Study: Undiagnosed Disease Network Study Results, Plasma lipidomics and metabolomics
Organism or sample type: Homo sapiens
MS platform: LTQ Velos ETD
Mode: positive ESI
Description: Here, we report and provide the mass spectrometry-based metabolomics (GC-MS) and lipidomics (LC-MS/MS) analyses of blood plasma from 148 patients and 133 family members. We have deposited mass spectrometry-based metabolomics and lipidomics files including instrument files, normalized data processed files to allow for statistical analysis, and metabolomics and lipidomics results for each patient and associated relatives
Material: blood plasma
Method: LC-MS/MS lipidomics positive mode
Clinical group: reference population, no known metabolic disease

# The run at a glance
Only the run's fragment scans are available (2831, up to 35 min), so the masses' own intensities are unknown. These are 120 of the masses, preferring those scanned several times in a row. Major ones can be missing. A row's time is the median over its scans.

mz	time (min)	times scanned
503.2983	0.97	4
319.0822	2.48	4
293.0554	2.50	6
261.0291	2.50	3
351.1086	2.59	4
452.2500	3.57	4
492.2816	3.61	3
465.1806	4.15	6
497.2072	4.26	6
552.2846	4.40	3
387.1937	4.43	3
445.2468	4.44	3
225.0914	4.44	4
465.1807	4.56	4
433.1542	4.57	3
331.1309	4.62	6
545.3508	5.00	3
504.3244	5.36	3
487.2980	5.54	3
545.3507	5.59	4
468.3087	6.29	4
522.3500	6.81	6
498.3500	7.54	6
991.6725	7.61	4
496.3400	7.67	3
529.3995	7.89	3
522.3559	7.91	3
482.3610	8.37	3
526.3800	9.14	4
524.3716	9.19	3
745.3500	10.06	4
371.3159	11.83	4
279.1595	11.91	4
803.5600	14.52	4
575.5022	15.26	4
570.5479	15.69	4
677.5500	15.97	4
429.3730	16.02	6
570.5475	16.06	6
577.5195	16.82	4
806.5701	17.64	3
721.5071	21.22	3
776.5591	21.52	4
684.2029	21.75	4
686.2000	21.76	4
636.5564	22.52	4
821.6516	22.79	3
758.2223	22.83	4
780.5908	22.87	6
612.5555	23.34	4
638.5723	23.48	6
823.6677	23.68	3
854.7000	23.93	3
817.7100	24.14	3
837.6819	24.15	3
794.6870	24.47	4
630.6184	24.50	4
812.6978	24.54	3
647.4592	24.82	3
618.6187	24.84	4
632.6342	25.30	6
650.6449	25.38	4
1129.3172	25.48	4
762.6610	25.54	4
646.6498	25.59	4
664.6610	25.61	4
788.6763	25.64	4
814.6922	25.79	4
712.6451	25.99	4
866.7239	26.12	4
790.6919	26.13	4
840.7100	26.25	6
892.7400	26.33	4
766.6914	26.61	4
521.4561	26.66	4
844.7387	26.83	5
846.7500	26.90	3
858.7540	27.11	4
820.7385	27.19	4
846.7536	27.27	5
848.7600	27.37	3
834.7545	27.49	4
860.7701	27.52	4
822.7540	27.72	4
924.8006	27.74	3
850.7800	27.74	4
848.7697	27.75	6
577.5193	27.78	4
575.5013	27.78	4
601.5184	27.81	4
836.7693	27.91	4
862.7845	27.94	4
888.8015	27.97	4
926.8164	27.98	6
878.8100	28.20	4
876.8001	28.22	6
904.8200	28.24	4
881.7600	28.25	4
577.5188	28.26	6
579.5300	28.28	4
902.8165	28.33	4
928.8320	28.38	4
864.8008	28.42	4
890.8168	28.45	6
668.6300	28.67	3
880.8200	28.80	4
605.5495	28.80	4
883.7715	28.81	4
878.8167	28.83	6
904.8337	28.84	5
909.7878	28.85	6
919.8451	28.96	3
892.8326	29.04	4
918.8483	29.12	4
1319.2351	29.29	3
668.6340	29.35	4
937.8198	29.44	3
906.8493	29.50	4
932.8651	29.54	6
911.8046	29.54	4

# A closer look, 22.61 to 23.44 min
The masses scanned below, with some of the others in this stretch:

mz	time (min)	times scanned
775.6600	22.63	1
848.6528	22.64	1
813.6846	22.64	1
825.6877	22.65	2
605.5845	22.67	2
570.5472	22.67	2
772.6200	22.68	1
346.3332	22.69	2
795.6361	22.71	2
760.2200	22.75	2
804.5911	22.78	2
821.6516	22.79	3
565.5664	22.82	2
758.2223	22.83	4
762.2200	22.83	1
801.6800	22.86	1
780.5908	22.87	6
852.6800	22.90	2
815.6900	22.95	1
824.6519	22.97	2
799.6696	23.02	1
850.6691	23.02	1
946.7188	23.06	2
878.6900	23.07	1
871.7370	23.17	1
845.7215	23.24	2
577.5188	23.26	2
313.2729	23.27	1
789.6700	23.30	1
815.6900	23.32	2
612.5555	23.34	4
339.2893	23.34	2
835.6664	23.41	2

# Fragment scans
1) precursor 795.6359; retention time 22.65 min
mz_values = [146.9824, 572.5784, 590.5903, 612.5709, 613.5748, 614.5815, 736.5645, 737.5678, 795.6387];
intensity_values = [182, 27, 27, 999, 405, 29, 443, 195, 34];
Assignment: Likely formula C44H89N2O6P ([M+Na]+, ion C44H89N2NaO6P+). (p = 0.78). Class: Sphingolipids.
Fragment ions: 795.6387 C44H89N2NaO6P+ (precursor); 736.5645 C41H80NNaO6P+; 146.9824 C2H5NaO4P+

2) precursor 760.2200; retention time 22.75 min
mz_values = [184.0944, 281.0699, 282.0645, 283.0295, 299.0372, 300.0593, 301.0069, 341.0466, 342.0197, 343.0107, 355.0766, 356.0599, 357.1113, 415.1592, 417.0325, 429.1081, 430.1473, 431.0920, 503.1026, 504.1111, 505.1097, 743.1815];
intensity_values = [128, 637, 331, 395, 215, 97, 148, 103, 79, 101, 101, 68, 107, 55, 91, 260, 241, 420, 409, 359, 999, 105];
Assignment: Likely siloxane background ion. This scan alone may not settle the call. (p = 0.93)

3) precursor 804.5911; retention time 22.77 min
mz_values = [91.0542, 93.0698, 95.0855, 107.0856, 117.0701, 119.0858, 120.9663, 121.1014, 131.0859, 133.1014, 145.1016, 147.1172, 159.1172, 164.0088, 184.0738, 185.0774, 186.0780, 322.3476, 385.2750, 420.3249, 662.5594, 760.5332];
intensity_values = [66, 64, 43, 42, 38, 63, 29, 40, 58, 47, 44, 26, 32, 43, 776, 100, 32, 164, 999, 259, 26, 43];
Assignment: Ion formula C47H83NO7P+; adduct and structure open. (p = 1.00). Class: Glycerophospholipids.
Fragment ions: 385.2750 C25H37O3+; 322.3476 C22H44N+; 184.0738 C5H15NO4P+; 145.1016 C11H13+; 133.1014 C10H13+; 131.0859 C10H11+; 121.1014 C9H13+; 119.0858 C9H11+; 107.0856 C8H11+; 95.0855 C7H11+; 93.0698 C7H9+; 91.0542 C7H7+

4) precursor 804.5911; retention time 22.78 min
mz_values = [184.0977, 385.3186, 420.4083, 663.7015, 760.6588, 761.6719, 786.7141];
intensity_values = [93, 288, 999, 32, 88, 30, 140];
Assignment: Ion formula C47H83NO7P+; adduct and structure open. This scan alone may not settle the call. Much of the strong signal is not assigned to this ion.

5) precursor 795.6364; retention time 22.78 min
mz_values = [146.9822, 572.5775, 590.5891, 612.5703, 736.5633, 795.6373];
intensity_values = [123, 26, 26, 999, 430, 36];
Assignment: Likely formula C44H89N2O6P ([M+Na]+, ion C44H89N2NaO6P+). (p = 0.93). Class: Sphingolipids.
Fragment ions: 795.6373 C44H89N2NaO6P+ (precursor); 736.5633 C41H80NNaO6P+; 146.9822 C2H5NaO4P+

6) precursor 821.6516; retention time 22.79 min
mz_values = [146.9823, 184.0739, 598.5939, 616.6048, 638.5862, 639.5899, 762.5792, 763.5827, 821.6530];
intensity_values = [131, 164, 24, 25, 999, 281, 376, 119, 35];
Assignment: Likely formula C46H91N2O6P ([M+Na]+, ion C46H91N2NaO6P+). (p = 0.99). Class: Sphingolipids.
Fragment ions: 821.6530 C46H91N2NaO6P+ (precursor); 762.5792 C43H82NNaO6P+; 146.9823 C2H5NaO4P+

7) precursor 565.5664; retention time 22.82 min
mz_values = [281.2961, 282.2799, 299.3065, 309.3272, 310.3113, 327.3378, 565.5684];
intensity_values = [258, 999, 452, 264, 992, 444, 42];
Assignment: Likely N-[2-(hexadecanoylamino)ethyl]octadecanamide, CCCCCCCCCCCCCCCCCC(=O)NCCNC(=O)CCCCCCCCCCCCCCC or a close isomer (C36H72N2O2, [M+H]+). (p = 0.73). Class: Fatty Acyls.
Fragment ions: 565.5684 C36H73N2O2+ (precursor); 327.3378 C20H43N2O+; 310.3113 C20H40NO+; 309.3272 C20H41N2+; 299.3065 C18H39N2O+; 282.2799 C18H36NO+; 281.2961 C18H37N2+

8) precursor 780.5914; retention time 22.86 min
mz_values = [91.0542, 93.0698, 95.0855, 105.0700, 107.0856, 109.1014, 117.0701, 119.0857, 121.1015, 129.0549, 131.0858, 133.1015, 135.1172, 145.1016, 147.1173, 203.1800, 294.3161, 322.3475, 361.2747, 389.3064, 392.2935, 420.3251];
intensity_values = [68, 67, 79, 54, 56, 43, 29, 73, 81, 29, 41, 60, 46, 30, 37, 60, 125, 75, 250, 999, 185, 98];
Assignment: Ion formula C45H83NO7P+; adduct and structure open. (p = 1.00). Class: Glycerophospholipids.
Fragment ions: 389.3064 C25H41O3+; 361.2747 C23H37O3+; 322.3475 C22H44N+; 294.3161 C20H40N+; 203.1800 C15H23+; 135.1172 C10H15+; 133.1015 C10H13+; 131.0858 C10H11+; 121.1015 C9H13+; 119.0857 C9H11+; 109.1014 C8H13+; 107.0856 C8H11+; 105.0700 C8H9+; 95.0855 C7H11+; 93.0698 C7H9+; 91.0542 C7H7+

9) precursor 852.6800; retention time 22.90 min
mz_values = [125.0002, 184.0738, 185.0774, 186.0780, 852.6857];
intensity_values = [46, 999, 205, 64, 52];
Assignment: Lipid: PC O-42:4 (C50H94NO7P, [M+H]+).
Fragment ions: 852.6857 C50H95NO7P+ (precursor); 184.0738 C5H15NO4P+; 125.0002 C2H6O4P+

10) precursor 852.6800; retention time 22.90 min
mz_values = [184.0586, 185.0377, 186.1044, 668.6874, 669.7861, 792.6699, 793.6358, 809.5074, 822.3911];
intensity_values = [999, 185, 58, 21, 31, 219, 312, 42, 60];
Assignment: Best ion formula, uncertain: C50H95NO7P+. This scan alone may not settle the call.

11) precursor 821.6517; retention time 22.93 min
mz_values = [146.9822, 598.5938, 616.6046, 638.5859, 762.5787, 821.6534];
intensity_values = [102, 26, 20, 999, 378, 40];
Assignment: Likely formula C46H91N2O6P ([M+Na]+, ion C46H91N2NaO6P+). (p = 0.99). Class: Sphingolipids.
Fragment ions: 821.6534 C46H91N2NaO6P+ (precursor); 762.5787 C43H82NNaO6P+; 146.9822 C2H5NaO4P+

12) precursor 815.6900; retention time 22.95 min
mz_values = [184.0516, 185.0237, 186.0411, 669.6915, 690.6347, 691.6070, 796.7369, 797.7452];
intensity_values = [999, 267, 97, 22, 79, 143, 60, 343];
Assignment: Tentatively the lipid SM 42:2;O2 (C47H93N2O6P, [M+H]+). The selected precursor is its M+2 isotope peak. (p = 0.55)

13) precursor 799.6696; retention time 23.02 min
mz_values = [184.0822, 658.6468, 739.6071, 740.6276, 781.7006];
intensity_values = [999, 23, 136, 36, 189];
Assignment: Best ion formula, uncertain: C46H92N2O6P+. This scan alone may not settle the call.

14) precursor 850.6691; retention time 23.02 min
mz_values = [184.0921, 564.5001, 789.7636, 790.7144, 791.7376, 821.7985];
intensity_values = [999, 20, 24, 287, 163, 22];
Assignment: Best ion formula, uncertain: C50H93NO7P+. Much of the strong signal is not assigned to this ion.

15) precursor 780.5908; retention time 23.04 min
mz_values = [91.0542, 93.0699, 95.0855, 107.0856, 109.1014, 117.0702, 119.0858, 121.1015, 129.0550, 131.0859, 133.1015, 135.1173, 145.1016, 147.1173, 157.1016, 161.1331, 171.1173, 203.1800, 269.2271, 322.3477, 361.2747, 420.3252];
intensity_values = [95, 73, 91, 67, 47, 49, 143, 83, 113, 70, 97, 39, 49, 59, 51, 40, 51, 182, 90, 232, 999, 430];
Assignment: Ion formula C45H83NO7P+; adduct and structure open. (p = 1.00). Class: Glycerophospholipids.
Fragment ions: 361.2747 C23H37O3+; 322.3477 C22H44N+; 269.2271 C20H29+; 203.1800 C15H23+; 171.1173 C13H15+; 157.1016 C12H13+; 147.1173 C11H15+; 145.1016 C11H13+; 133.1015 C10H13+; 131.0859 C10H11+; 129.0550 C6H9O3+; 121.1015 C9H13+; 119.0858 C9H11+; 117.0702 C9H9+; 109.1014 C8H13+; 107.0856 C8H11+; 95.0855 C7H11+; 93.0699 C7H9+; 91.0542 C7H7+

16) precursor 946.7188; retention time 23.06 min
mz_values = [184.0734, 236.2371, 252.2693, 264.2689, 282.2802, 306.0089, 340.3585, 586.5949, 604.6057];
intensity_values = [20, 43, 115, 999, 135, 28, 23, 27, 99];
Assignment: Likely formula C52H99NO13 ([M+H]+, ion C52H100NO13+). (p = 0.98). Class: Sphingolipids.
Fragment ions: 604.6057 C40H78NO2+; 282.2802 C18H36NO+; 264.2689 C18H34N+; 252.2693 C17H34N+; 236.2371 C16H30N+

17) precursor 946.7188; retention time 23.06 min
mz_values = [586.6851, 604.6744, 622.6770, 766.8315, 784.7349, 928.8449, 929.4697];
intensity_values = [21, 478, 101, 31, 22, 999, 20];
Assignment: Best ion formula, uncertain: C52H100NO13+. This scan alone may not settle the call. Much of the strong signal is not assigned to this ion.

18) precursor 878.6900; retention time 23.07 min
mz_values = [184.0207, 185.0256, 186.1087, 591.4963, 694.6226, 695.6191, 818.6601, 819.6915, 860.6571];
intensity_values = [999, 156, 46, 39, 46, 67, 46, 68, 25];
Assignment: Best ion formula, uncertain: C52H95NO7P+. The selected precursor is its M+2 isotope peak.

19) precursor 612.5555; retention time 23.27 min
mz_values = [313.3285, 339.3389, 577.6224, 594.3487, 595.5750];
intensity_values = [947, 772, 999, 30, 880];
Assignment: Ion formula C37H74NO5+; adduct and structure open. This scan alone may not settle the call. Much of the strong signal is not assigned to this ion.

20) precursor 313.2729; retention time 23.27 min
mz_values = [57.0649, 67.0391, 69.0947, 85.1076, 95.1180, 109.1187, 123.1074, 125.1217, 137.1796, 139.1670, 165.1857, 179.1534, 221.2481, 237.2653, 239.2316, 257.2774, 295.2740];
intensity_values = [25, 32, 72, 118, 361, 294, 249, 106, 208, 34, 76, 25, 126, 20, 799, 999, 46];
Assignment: Ion formula C19H37O3+; adduct and structure open. This scan alone may not settle the call. Much of the strong signal is not assigned to this ion.

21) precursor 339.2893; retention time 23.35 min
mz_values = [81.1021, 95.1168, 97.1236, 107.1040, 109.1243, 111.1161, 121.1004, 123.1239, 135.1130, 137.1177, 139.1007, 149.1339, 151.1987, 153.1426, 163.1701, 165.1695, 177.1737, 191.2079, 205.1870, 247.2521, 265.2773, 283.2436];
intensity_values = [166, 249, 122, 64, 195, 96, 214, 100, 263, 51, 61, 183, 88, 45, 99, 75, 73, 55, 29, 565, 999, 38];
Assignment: Ion formula C21H39O3+; adduct and structure open. This scan alone may not settle the call. Much of the strong signal is not assigned to this ion.

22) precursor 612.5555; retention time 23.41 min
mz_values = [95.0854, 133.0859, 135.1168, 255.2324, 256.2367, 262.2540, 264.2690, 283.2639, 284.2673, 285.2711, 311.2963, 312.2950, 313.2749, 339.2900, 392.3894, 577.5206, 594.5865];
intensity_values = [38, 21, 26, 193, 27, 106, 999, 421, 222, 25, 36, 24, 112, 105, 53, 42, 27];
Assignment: Ion formula C37H74NO5+; adduct and structure open. (p = 1.00). Class: Glycerolipids.
Fragment ions: 577.5206 C37H69O4+; 392.3894 C26H50NO+; 339.2900 C21H39O3+; 313.2749 C19H37O3+; 283.2639 C18H35O2+; 264.2690 C18H34N+; 262.2540 C18H32N+; 255.2324 C16H31O2+

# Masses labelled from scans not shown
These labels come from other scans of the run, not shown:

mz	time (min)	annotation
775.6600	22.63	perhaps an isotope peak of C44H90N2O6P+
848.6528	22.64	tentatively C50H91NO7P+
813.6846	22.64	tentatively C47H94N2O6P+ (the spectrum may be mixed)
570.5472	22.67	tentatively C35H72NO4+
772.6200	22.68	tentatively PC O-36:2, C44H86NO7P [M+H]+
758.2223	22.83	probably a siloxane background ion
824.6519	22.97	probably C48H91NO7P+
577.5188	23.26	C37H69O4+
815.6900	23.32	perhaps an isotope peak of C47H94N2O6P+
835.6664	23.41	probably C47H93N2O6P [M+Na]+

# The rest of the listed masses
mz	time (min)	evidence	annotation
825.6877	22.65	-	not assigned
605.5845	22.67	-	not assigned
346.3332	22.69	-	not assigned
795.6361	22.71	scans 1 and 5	probably C44H89N2O6P [M+Na]+
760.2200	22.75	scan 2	probably a siloxane background ion
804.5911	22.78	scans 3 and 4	C47H83NO7P+
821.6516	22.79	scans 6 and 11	probably C46H91N2O6P [M+Na]+
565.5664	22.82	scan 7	likely N-[2-(hexadecanoylamino)ethyl]octadecanamide or an isomer, C36H72N2O2 [M+H]+, usually a lab contaminant
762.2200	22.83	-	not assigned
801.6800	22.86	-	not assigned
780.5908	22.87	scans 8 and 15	C45H83NO7P+
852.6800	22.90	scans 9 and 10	PC O-42:4, C50H94NO7P [M+H]+
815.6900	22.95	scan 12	perhaps an isotope peak of C47H94N2O6P+
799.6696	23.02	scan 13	tentatively C46H92N2O6P+
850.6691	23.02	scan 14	tentatively C50H93NO7P+ (the spectrum may be mixed)
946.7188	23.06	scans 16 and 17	probably C52H99NO13 [M+H]+
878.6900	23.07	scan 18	perhaps an isotope peak of C52H95NO7P+
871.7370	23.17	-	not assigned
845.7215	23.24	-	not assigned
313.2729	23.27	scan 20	probably C19H37O3+ (the spectrum may be mixed)
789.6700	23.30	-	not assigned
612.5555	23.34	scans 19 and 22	probably C37H74NO5+ (the spectrum may be mixed)
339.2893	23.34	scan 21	probably C21H39O3+ (the spectrum may be mixed)